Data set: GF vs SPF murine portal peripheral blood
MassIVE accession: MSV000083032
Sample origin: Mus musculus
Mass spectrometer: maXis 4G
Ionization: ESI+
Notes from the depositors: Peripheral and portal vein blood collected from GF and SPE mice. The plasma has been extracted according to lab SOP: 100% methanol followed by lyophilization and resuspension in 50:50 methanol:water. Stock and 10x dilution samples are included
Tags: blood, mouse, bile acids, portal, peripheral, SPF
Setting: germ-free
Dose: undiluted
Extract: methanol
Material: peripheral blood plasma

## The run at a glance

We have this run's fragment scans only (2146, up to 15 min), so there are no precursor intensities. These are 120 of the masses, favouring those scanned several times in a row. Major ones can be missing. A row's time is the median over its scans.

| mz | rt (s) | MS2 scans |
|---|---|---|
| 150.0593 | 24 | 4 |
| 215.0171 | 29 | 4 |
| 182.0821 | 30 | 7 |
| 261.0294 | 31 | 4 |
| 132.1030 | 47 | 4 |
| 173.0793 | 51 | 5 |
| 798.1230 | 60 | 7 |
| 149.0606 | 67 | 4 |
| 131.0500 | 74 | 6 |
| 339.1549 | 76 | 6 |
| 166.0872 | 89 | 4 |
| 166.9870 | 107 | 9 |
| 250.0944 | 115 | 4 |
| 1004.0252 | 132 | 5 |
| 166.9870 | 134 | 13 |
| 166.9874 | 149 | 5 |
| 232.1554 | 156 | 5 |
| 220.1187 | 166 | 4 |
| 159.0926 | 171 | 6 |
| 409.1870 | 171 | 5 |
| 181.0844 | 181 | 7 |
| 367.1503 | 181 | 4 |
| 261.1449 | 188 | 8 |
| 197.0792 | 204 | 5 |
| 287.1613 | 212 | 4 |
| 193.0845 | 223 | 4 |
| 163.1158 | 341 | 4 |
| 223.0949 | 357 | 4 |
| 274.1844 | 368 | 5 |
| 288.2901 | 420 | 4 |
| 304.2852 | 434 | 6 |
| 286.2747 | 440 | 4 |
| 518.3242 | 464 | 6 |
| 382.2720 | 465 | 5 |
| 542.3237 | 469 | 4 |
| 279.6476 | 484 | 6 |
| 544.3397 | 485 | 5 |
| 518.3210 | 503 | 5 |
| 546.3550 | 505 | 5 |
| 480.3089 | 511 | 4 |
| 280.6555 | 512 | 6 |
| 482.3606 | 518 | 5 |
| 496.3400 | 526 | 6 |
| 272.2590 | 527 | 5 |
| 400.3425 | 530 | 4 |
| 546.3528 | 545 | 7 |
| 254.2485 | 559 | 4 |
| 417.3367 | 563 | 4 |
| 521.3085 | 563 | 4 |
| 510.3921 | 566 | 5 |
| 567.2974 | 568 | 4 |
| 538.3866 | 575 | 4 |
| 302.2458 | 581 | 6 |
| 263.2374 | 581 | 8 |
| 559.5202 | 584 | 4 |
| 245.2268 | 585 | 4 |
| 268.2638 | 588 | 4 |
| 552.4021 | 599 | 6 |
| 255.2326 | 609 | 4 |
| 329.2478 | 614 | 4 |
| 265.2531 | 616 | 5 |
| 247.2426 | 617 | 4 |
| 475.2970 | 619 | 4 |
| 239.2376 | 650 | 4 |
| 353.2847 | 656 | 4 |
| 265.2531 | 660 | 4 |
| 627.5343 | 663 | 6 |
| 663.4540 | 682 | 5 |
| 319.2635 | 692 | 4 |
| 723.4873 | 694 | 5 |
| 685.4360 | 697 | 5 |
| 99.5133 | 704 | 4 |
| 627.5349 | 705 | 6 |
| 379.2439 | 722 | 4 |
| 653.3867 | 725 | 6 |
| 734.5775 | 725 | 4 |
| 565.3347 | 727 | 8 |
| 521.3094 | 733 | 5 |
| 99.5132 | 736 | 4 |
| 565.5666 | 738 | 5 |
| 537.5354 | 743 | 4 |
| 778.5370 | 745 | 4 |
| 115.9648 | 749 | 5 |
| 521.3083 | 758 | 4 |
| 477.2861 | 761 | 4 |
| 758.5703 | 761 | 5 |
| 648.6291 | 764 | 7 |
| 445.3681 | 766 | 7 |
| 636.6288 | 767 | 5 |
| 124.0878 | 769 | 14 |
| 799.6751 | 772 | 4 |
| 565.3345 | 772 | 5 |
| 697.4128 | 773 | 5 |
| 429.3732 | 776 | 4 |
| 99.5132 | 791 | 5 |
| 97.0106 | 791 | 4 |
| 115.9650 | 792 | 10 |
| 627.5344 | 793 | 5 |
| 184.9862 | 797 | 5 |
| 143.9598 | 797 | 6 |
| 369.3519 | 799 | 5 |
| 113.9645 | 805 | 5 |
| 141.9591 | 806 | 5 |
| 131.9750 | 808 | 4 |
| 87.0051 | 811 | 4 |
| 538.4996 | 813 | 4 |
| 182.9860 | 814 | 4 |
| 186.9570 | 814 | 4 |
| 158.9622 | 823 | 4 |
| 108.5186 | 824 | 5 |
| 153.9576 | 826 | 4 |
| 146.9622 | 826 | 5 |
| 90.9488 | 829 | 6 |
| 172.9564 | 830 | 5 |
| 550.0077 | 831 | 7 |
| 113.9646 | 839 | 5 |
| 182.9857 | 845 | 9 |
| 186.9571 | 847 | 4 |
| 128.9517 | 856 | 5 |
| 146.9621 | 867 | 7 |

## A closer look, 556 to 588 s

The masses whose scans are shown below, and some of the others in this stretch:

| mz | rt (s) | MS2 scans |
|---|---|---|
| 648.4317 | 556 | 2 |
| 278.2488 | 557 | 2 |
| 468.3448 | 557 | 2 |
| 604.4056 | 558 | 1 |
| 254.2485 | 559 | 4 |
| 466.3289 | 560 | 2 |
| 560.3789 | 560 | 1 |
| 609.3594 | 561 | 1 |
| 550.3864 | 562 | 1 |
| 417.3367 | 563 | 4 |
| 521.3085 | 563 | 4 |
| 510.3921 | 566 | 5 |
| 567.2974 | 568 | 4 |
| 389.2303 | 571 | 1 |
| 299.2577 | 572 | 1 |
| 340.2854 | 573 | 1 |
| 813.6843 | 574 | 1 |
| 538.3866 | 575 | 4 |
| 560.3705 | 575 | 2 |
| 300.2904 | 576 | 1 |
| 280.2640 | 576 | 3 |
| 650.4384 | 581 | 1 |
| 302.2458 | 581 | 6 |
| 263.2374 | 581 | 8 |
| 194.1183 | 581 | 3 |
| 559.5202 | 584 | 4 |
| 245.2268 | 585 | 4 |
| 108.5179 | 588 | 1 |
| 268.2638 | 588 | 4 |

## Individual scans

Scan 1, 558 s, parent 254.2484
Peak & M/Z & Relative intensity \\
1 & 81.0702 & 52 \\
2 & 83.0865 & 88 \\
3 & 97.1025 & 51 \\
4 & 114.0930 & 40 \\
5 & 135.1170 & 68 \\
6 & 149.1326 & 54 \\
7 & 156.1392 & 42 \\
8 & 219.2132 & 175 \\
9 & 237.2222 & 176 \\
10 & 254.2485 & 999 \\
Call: A weak lead: FA 16:1 amide, C16H31NO, [M+H]+.
Fragment ions: 81.0702: C6H9+; 83.0865: C6H11+; 97.1025: C7H13+; 114.0930: C6H12NO+; 135.1170: C10H15+; 156.1392: C9H18NO+ (C7H14 lost); 219.2132: C16H27+ (H2O + NH3 lost); 237.2222: C16H29O+ (NH3 lost); 254.2485: C16H32NO+ (precursor)

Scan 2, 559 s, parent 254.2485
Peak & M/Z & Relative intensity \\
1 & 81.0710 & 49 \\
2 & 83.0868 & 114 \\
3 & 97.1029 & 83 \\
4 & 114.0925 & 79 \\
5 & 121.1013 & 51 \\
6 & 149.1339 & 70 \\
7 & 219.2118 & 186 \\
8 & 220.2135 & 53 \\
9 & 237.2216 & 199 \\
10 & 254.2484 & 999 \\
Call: C16H32NO+; most likely C16H31NO as [M+H]+. No structure assigned. Class: Fatty Acyls.
Fragment ions: 81.0710: C6H9+; 83.0868: C6H11+; 97.1029: C7H13+; 114.0925: C6H12NO+; 121.1013: C9H13+; 219.2118: C16H27+ (H2O + NH3 lost); 237.2216: C16H29O+ (NH3 lost); 254.2484: C16H32NO+ (precursor)

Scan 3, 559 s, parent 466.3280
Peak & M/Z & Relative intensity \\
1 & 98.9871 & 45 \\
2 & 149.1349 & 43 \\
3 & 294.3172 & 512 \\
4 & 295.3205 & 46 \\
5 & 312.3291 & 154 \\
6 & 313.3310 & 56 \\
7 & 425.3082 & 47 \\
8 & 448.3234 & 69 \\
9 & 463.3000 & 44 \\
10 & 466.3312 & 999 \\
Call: A weak lead: LPE O-18:1, C23H48NO6P, [M+H]+.
Fragment ions: 294.3172: C20H40N+; 312.3291: C20H42NO+; 425.3082: C21H46O6P+ (C2H3N lost); 448.3234: C23H47NO5P+ (H2O lost); 466.3312: C23H49NO6P+ (precursor)

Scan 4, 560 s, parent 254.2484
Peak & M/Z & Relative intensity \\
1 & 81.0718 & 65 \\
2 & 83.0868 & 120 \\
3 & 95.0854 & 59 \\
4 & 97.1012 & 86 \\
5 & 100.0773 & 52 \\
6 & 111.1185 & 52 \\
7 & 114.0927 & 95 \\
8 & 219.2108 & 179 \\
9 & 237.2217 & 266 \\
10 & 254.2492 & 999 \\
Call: A weak lead: FA 16:1 amide, C16H31NO, [M+H]+.
Fragment ions: 83.0868: C6H11+; 95.0854: C7H11+; 97.1012: C7H13+; 100.0773: C5H10NO+; 111.1185: C8H15+; 114.0927: C6H12NO+; 219.2108: C16H27+ (H2O + NH3 lost); 237.2217: C16H29O+ (NH3 lost); 254.2492: C16H32NO+ (precursor)

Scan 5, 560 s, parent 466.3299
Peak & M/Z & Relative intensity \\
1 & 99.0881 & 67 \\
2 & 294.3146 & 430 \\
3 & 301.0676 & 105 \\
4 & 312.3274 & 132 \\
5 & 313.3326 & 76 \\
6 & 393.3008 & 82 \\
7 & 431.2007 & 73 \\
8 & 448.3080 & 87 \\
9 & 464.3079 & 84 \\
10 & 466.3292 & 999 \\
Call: Ion formula probably C23H49NO6P+.

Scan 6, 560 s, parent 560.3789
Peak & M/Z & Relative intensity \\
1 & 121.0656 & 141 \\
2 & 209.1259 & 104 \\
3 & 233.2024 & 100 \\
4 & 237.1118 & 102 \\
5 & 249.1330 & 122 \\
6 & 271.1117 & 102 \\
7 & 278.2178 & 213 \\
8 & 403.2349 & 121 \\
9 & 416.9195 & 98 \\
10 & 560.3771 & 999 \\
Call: Ion formula probably C29H54NO9+. The call may need more than this one scan.

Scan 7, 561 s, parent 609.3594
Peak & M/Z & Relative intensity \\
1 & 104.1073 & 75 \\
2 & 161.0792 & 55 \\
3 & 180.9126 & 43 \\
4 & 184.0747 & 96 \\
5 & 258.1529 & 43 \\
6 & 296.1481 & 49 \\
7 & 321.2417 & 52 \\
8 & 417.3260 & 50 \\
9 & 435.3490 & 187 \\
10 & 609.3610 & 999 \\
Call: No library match. No confident formula. Fragments with one fitting formula: 104.1073 C5H14NO+. Possible markers: 104.1073 (choline).

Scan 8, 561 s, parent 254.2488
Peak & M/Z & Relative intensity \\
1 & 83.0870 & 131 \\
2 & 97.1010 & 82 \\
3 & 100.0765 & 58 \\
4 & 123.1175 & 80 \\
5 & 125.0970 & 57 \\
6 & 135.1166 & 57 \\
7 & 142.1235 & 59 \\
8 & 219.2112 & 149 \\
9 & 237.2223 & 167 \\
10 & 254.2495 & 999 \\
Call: C16H32NO+; most likely C16H31NO as [M+H]+. No structure assigned. Class: Fatty Acyls.
Fragment ions: 83.0870: C6H11+; 97.1010: C7H13+; 100.0765: C5H10NO+; 123.1175: C9H15+; 125.0970: C8H13O+; 135.1166: C10H15+; 142.1235: C8H16NO+; 219.2112: C16H27+ (H2O + NH3 lost); 237.2223: C16H29O+ (NH3 lost); 254.2495: C16H32NO+ (precursor)

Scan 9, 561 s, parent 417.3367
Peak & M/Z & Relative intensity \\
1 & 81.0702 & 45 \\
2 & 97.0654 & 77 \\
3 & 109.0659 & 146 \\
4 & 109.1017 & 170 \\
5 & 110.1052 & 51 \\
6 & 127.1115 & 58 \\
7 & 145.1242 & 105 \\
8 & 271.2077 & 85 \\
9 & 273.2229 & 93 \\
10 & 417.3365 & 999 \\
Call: Ion formula probably C27H45O3+.
Fragment ions: 81.0702: C6H9+; 97.0654: C6H9O+; 109.0659: C7H9O+; 109.1017: C8H13+; 127.1115: C8H15O+; 145.1242: C8H17O2+; 271.2077: C19H27O+; 273.2229: C19H29O+; 417.3365: C27H45O3+ (precursor)
Chance of each structure for C27H44O3 [M+H]+: 20,22-Dihydroxycholest-4-en-3-one, CC(C)CCC(O)C(C)(O)C1CCC2C3CCC4=CC(=O)CCC4(C)C3CCC21C: 0.09; CC(CCCC(C)C1CCC2C3CCC4=CC(=O)CCC4(C)C3CCC12C)C(O)O: 0.08; CC(C(O)CCC(C)(C)O)C1CCC2C3CCC4=CC(=O)CCC4(C)C3CCC12C: 0.07; 7alpha,26-dihydroxycholest-4-en-3-one, CC(CO)CCCC(C)C1CCC2C3C(O)CC4=CC(=O)CCC4(C)C3CCC12C: 0.06; CC(CCC(O)(O)C(C)C)C1CCC2C3CCC4=CC(=O)CCC4(C)C3CCC12C: 0.03; other: 0.67

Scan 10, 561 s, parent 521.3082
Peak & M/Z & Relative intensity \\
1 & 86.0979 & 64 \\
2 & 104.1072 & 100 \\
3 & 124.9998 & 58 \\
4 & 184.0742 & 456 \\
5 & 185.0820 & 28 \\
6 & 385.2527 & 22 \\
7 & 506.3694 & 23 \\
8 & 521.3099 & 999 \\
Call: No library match. No confident formula. Fragments with one fitting formula: 104.1072 C5H14NO+, 86.0979 C5H12N+. Possible markers: 104.1072 (choline).

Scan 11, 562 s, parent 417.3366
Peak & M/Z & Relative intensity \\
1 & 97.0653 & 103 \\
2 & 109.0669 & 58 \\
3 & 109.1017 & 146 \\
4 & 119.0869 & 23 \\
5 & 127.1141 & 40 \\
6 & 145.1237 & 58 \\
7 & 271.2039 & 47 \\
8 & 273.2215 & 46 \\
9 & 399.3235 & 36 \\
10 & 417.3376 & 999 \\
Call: C27H45O3+; most likely C27H44O3 as [M+H]+. No structure assigned. Class: Steroids and steroid derivatives.
Fragment ions: 97.0653: C6H9O+; 109.1017: C8H13+; 119.0869: C9H11+; 145.1237: C8H17O2+; 273.2215: C19H29O+; 417.3376: C27H45O3+ (precursor)
Chance of each structure for C27H44O3 [M+H]+: 20,22-Dihydroxycholest-4-en-3-one, CC(C)CCC(O)C(C)(O)C1CCC2C3CCC4=CC(=O)CCC4(C)C3CCC21C: 0.31; CC(C(O)CCC(C)(C)O)C1CCC2C3CCC4=CC(=O)CCC4(C)C3CCC12C: 0.09; CC(C)CC(O)CC(C)(O)C1CCC2C3CCC4=CC(=O)CCC4(C)C3CCC21C: 0.08; stachsterol, CC(C)(O)CCCC(C)(O)C1CCC2C3CCC4=CC(=O)CCC4(C)C3CCC21C: 0.04; other: 0.48

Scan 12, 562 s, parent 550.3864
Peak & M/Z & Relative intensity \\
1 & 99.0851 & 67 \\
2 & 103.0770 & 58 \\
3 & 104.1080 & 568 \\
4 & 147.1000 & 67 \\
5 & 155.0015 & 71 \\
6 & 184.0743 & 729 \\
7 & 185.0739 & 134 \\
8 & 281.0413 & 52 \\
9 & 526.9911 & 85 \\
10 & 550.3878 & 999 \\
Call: [M+H]+ of LPC 20:1, C28H56NO7P (rule-based lipid annotation).
Fragment ions: 103.0770: C5H11O2+; 104.1080: C5H14NO+; 184.0743: C5H15NO4P+; 550.3878: C28H57NO7P+ (precursor)

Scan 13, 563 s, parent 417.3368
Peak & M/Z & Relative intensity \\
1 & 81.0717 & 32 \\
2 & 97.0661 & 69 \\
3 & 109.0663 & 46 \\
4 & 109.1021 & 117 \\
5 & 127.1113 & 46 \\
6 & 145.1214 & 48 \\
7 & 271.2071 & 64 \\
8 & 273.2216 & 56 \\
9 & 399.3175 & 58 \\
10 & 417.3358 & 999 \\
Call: Ion formula probably C27H45O3+.
Fragment ions: 81.0717: C6H9+; 97.0661: C6H9O+; 109.0663: C7H9O+; 109.1021: C8H13+; 127.1113: C8H15O+; 271.2071: C19H27O+; 273.2216: C19H29O+; 417.3358: C27H45O3+ (precursor)
Chance of each structure for C27H44O3 [M+H]+: 7alpha,26-dihydroxycholest-4-en-3-one, CC(CO)CCCC(C)C1CCC2C3C(O)CC4=CC(=O)CCC4(C)C3CCC12C: 0.14; 7alpha,25-dihydroxy-4-cholesten-3-one, CC(CCCC(C)(C)O)C1CCC2C3C(O)CC4=CC(=O)CCC4(C)C3CCC12C: 0.09; 20,22-Dihydroxycholest-4-en-3-one, CC(C)CCC(O)C(C)(O)C1CCC2C3CCC4=CC(=O)CCC4(C)C3CCC21C: 0.06; other: 0.71

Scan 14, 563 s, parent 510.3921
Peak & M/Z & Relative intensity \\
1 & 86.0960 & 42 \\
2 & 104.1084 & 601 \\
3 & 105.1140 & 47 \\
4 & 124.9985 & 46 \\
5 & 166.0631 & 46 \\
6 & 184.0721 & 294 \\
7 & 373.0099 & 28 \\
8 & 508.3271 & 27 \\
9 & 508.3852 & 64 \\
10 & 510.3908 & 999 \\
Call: Composition C26H57NO6P+; not identified further. A better scan would help confirm this.
Fragment ions: 86.0960: C5H12N+; 104.1084: C5H14NO+; 166.0631: C5H13NO3P+; 510.3908: C26H57NO6P+ (precursor)

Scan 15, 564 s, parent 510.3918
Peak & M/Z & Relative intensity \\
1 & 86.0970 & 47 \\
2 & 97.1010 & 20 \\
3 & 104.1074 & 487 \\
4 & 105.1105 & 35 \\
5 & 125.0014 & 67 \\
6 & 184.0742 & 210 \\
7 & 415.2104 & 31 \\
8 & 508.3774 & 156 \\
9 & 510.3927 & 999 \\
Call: Probably LPC O-18:0, C26H56NO6P, as [M+H]+.
Fragment ions: 86.0970: C5H12N+; 97.1010: C7H13+; 104.1074: C5H14NO+; 125.0014: C2H6O4P+; 184.0742: C5H15NO4P+; 510.3927: C26H57NO6P+ (precursor)

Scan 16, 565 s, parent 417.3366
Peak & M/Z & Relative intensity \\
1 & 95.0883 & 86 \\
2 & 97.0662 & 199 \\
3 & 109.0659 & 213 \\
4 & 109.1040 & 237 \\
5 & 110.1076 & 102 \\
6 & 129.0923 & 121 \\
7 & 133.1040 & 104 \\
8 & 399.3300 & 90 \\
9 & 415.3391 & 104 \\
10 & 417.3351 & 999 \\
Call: Ion formula probably C27H45O3+.

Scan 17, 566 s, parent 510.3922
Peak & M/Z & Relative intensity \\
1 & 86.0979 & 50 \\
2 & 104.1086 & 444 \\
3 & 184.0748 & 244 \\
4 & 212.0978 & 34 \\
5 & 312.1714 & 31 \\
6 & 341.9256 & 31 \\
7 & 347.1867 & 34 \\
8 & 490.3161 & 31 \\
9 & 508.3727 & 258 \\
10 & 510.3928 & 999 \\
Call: A weak lead: LPC O-18:0, C26H56NO6P, [M+H]+.
Fragment ions: 86.0979: C5H12N+; 104.1086: C5H14NO+; 184.0748: C5H15NO4P+; 510.3928: C26H57NO6P+ (precursor)

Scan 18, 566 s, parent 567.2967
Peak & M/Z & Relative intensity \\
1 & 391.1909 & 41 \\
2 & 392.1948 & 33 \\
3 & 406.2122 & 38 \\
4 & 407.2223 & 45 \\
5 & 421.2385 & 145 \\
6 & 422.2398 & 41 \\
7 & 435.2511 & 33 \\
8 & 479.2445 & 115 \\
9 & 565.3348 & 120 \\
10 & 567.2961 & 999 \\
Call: C34H39N4O4+; most likely C34H38N4O4 as [M+H]+. No structure assigned. Class: Tetrapyrroles and derivatives. A better scan would help confirm this.
Fragment ions: 406.2122: C24H28N3O3+; 479.2445: C30H31N4O2+ (C4H8O2 lost); 567.2961: C34H39N4O4+ (precursor)

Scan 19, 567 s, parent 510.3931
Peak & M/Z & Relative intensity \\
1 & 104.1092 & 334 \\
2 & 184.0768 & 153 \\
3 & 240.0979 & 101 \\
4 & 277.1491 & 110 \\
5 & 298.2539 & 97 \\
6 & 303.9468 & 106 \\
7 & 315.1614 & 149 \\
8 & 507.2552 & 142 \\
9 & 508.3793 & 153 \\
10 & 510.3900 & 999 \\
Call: Ion formula probably C26H57NO6P+.

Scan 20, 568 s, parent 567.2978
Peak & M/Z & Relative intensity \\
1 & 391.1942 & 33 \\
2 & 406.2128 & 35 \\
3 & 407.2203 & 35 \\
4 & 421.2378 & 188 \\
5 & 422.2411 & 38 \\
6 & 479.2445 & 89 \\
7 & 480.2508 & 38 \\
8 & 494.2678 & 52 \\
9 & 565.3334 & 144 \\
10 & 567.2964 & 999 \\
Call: C34H39N4O4+; most likely C34H38N4O4 as [M+H]+. No structure assigned. Class: Tetrapyrroles and derivatives. A better scan would help confirm this.
Fragment ions: 406.2128: C24H28N3O3+; 407.2203: C26H31O4+; 479.2445: C30H31N4O2+ (C4H8O2 lost); 494.2678: C33H36NO3+ (CH3N3O lost); 567.2964: C34H39N4O4+ (precursor)

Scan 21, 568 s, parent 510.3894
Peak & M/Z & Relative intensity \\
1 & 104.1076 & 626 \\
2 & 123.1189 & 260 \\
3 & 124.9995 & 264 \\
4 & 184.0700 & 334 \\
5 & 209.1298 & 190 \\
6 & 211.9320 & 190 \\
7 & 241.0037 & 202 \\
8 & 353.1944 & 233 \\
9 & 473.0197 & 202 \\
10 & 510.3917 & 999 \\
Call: Composition C26H57NO6P+; not identified further. A better scan would help confirm this.

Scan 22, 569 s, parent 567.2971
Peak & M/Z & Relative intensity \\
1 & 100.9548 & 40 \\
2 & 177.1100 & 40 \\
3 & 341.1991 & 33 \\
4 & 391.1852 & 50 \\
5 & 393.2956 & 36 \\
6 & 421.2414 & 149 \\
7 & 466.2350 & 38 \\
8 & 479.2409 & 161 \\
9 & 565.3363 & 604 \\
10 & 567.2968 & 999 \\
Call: Composition C34H39N4O4+; not identified further. A better scan would help confirm this.

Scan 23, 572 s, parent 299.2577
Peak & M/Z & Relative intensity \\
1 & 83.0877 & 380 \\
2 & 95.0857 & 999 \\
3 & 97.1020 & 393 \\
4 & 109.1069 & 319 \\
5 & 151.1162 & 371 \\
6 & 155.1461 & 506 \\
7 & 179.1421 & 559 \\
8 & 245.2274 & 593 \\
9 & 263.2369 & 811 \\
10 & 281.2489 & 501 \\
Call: Composition C18H35O3+; not identified further.

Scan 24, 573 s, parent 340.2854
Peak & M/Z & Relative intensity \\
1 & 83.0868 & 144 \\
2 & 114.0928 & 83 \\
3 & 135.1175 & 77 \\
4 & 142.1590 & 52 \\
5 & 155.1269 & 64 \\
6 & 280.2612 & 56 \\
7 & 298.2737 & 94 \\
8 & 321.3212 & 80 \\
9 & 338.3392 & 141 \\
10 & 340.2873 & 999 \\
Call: Ion formula probably C20H38NO3+.

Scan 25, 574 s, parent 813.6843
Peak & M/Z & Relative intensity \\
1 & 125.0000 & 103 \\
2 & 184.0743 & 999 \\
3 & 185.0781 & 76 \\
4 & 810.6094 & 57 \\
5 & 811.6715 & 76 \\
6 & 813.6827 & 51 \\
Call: Level 3: SM 42:2;O2 | C47H93N2O6P | [M+H]+.
Fragment ions: 184.0743: C5H15NO4P+; 813.6827: C47H94N2O6P+ (precursor)

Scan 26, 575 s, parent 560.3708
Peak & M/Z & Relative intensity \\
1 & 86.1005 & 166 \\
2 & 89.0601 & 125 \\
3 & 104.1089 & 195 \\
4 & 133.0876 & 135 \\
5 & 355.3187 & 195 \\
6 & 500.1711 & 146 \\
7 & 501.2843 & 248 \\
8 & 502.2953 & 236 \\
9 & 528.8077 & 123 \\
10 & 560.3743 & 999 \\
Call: Composition C27H56NNaO7P+; not identified further. A better scan would help confirm this.

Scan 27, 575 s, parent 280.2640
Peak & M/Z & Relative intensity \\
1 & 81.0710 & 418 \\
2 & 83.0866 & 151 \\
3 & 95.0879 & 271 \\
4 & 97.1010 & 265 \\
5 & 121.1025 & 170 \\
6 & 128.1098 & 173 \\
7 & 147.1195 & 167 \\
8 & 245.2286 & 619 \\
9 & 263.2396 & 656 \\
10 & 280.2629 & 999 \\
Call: A weak lead: FA 18:2 amide, C18H33NO, [M+H]+.
Fragment ions: 81.0710: C6H9+; 83.0866: C6H11+; 97.1010: C7H13+; 121.1025: C9H13+; 245.2286: C18H29+ (H2O + NH3 lost); 263.2396: C18H31O+ (NH3 lost); 280.2629: C18H34NO+ (precursor)

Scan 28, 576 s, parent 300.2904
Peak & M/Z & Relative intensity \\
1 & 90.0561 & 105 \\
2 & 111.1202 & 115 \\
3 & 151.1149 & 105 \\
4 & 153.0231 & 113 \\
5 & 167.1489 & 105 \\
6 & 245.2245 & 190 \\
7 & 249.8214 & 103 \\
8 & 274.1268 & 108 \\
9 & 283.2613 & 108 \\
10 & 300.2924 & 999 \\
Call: Ion formula probably C18H38NO2+.

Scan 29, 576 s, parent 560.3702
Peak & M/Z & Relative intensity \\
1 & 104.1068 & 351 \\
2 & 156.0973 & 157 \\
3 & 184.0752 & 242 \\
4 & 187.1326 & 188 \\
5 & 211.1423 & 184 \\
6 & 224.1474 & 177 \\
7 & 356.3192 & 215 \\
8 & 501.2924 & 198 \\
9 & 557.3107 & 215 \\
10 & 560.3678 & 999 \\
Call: Composition C27H56NNaO7P+; not identified further. A better scan would help confirm this.

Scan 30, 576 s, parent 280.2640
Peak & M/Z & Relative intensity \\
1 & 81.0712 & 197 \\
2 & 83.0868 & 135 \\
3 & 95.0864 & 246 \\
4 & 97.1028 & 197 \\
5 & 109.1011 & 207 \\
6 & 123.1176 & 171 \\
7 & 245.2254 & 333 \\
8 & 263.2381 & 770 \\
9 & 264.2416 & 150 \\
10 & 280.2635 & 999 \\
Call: Probably FA 18:2 amide, C18H33NO, as [M+H]+.
Fragment ions: 81.0712: C6H9+; 83.0868: C6H11+; 95.0864: C7H11+; 97.1028: C7H13+; 109.1011: C8H13+; 123.1176: C9H15+; 263.2381: C18H31O+ (NH3 lost); 280.2635: C18H34NO+ (precursor)

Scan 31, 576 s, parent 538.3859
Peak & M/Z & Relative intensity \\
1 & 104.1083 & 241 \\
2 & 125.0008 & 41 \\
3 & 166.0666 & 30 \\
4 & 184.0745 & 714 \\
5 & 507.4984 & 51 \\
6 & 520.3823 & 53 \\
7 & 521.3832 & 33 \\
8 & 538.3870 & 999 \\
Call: Lipid: LPC 19:0 (C27H56NO7P, [M+H]+). Branching and the place of the chain on the backbone are not determined.
Fragment ions: 104.1083: C5H14NO+; 125.0008: C2H6O4P+; 166.0666: C12H8N+; 184.0745: C5H15NO4P+; 520.3823: C27H55NO6P+ (H2O lost); 538.3870: C27H57NO7P+ (precursor)

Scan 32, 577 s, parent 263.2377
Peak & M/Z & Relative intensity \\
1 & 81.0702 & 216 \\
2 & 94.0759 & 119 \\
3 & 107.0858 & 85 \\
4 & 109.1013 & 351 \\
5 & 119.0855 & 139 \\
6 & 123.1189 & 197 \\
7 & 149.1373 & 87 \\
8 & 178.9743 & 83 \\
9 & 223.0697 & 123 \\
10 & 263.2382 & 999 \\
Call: Elutes with scan 30, and together they fit one molecule, C18H33NO, as [M+H]+ there and [M+H-NH3]+ here. That would make the ion C18H31O+.

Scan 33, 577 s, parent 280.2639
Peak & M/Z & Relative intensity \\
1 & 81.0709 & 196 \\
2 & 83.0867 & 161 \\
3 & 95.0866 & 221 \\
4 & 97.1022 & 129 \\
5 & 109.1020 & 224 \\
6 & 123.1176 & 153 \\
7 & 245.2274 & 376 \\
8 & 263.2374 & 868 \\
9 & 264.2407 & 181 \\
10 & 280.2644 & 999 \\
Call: Composition C18H34NO+; not identified further.
Fragment ions: 81.0709: C6H9+; 83.0867: C6H11+; 95.0866: C7H11+; 97.1022: C7H13+; 109.1020: C8H13+; 123.1176: C9H15+; 245.2274: C18H29+ (H2O + NH3 lost); 263.2374: C18H31O+ (NH3 lost); 280.2644: C18H34NO+ (precursor)

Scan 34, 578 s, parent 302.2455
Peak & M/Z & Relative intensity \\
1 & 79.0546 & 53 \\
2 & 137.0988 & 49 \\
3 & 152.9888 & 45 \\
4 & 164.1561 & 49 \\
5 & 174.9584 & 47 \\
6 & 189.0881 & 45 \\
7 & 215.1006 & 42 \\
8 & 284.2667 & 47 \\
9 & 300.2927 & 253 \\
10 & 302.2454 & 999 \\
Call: Comes out with scan 30, and the two masses fit one molecule, C18H33NO, as [M+H]+ there and [M+Na]+ here. The ion is then C18H33NNaO+.

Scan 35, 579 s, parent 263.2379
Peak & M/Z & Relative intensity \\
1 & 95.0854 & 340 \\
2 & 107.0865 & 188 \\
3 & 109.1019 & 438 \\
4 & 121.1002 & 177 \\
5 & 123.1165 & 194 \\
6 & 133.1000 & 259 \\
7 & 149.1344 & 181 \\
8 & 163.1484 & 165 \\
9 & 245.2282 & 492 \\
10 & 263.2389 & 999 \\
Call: Elutes with scan 30, and together they fit one molecule, C18H33NO, as [M+H]+ there and [M+H-NH3]+ here. The ion is then C18H31O+.
Fragment ions: 95.0854: C7H11+; 107.0865: C8H11+; 109.1019: C8H13+; 123.1165: C9H15+; 149.1344: C11H17+; 163.1484: C12H19+; 245.2282: C18H29+ (H2O lost); 263.2389: C18H31O+ (precursor)

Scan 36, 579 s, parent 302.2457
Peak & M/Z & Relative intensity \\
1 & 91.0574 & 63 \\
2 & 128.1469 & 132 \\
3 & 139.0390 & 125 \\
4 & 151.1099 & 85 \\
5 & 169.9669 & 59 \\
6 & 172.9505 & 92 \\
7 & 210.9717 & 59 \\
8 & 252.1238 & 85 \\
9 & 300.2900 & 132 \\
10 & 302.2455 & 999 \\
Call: Appears at about the same time as scan 30, and together they fit one molecule, C18H33NO, as [M+H]+ there and [M+Na]+ here. So this ion is probably C18H33NNaO+.

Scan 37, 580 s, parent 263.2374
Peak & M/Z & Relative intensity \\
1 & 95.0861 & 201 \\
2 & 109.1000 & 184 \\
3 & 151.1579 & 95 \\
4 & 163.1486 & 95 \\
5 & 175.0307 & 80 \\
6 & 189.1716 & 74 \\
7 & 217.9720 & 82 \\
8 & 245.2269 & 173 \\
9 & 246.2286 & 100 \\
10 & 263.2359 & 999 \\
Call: Comes out with scan 30, and together they fit one molecule, C18H33NO, as [M+H]+ there and [M+H-NH3]+ here. So this ion is probably C18H31O+.

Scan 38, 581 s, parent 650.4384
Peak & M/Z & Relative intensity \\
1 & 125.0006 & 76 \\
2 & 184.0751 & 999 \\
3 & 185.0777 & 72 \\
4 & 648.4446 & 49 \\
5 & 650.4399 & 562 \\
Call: A weak lead: PC 25:1;O, C33H64NO9P, [M+H]+.
Fragment ions: 125.0006: C2H6O4P+; 650.4399: C33H65NO9P+ (precursor)

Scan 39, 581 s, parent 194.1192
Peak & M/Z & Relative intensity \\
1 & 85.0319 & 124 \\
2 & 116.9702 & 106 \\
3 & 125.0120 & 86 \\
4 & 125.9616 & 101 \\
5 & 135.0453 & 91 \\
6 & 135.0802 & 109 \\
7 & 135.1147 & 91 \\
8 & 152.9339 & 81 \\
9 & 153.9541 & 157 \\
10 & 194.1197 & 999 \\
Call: Ion formula probably C11H16NO2+. A better scan would help confirm this.

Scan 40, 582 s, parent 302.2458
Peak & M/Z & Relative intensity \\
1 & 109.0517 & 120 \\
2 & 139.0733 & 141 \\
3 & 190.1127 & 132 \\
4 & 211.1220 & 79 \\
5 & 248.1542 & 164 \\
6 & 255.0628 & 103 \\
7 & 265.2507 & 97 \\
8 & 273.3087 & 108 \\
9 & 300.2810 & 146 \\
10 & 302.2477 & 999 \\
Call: Comes out with scan 30, and the two masses fit one molecule, C18H33NO, as [M+H]+ there and [M+Na]+ here. So this ion is probably C18H33NNaO+.

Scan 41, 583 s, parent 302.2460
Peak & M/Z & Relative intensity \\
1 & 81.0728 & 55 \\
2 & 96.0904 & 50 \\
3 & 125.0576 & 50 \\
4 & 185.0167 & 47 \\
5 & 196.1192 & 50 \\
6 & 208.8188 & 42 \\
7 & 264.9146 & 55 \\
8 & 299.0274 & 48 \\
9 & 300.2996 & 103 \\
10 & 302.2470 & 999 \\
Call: Elutes with scan 30, and together they fit one molecule, C18H33NO, as [M+H]+ there and [M+Na]+ here. The ion is then C18H33NNaO+.

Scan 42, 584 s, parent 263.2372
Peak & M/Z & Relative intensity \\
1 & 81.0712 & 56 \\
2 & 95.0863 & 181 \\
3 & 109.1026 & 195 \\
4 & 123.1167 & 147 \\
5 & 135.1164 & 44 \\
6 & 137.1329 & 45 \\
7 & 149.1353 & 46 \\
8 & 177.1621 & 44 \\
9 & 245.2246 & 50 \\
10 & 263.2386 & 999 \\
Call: Appears at about the same time as scan 30, and together they fit one molecule, C18H33NO, as [M+H]+ there and [M+H-NH3]+ here. That would make the ion C18H31O+.
Fragment ions: 81.0712: C6H9+; 95.0863: C7H11+; 109.1026: C8H13+; 123.1167: C9H15+; 135.1164: C10H15+; 137.1329: C10H17+; 263.2386: C18H31O+ (precursor)

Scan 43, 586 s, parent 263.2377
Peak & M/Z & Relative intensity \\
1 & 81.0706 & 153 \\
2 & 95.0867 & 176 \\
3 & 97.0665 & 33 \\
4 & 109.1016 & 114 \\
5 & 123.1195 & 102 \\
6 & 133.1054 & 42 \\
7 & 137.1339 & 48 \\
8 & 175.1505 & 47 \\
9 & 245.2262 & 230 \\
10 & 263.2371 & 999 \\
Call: Elutes with scan 30, and together they fit one molecule, C18H33NO, as [M+H]+ there and [M+H-NH3]+ here. So this ion is probably C18H31O+.
Fragment ions: 81.0706: C6H9+; 95.0867: C7H11+; 97.0665: C6H9O+; 109.1016: C8H13+; 137.1339: C10H17+; 175.1505: C13H19+ (C5H12O lost); 245.2262: C18H29+ (H2O lost); 263.2371: C18H31O+ (precursor)

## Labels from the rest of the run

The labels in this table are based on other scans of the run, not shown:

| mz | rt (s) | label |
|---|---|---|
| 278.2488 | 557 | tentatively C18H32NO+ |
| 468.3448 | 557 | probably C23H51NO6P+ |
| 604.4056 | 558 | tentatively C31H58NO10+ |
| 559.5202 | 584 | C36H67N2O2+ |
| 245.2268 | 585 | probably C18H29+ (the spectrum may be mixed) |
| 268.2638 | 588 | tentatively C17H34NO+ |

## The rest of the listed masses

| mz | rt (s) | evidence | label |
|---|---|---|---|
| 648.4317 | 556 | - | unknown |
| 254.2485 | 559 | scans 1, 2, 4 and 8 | tentatively FA 16:1 amide, C16H31NO [M+H]+ |
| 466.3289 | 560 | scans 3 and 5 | tentatively LPE O-18:1, C23H48NO6P [M+H]+ |
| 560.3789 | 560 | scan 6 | tentatively C29H54NO9+ |
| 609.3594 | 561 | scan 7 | unknown |
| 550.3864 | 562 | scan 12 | LPC 20:1, C28H56NO7P [M+H]+ |
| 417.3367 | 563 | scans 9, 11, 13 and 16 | probably C27H44O3 [M+H]+ |
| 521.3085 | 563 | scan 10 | unknown |
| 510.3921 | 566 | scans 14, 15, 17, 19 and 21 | likely LPC O-18:0, C26H56NO6P [M+H]+ |
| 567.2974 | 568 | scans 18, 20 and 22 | probably C34H38N4O4 [M+H]+ |
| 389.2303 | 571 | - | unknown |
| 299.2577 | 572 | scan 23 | probably C18H35O3+ |
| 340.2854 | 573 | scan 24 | tentatively C20H38NO3+ |
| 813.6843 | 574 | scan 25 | SM 42:2;O2, C47H93N2O6P [M+H]+ |
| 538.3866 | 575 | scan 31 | LPC 19:0, C27H56NO7P [M+H]+ |
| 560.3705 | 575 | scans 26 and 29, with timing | probably [M+Na]+ of the molecule that gives 538.3866 (LPC 19:0) |
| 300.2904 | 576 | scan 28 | tentatively C18H38NO2+ |
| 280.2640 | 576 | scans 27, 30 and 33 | likely FA 18:2 amide, C18H33NO [M+H]+ |
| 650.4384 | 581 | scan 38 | tentatively PC 25:1;O, C33H64NO9P [M+H]+ |
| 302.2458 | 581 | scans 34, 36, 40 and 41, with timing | probably [M+Na]+ of the molecule that gives 280.2640 (likely FA 18:2 amide) |
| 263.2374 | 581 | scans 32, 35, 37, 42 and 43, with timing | probably [M+H-NH3]+ of the molecule that gives 280.2640 (likely FA 18:2 amide) |
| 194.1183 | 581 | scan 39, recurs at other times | tentatively C11H16NO2+ (perhaps background, or a peak's tail) |
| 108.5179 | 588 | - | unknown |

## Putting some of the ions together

- At 575 s, 2 masses probably come from one molecule, LPC 19:0 (C27H56NO7P): 538.3866 [M+H]+ and 560.3705 [M+Na]+.
- At 576 s, 3 masses probably come from one molecule, likely FA 18:2 amide (C18H33NO): 280.2640 [M+H]+, 302.2458 [M+Na]+ and 263.2374 [M+H-NH3]+.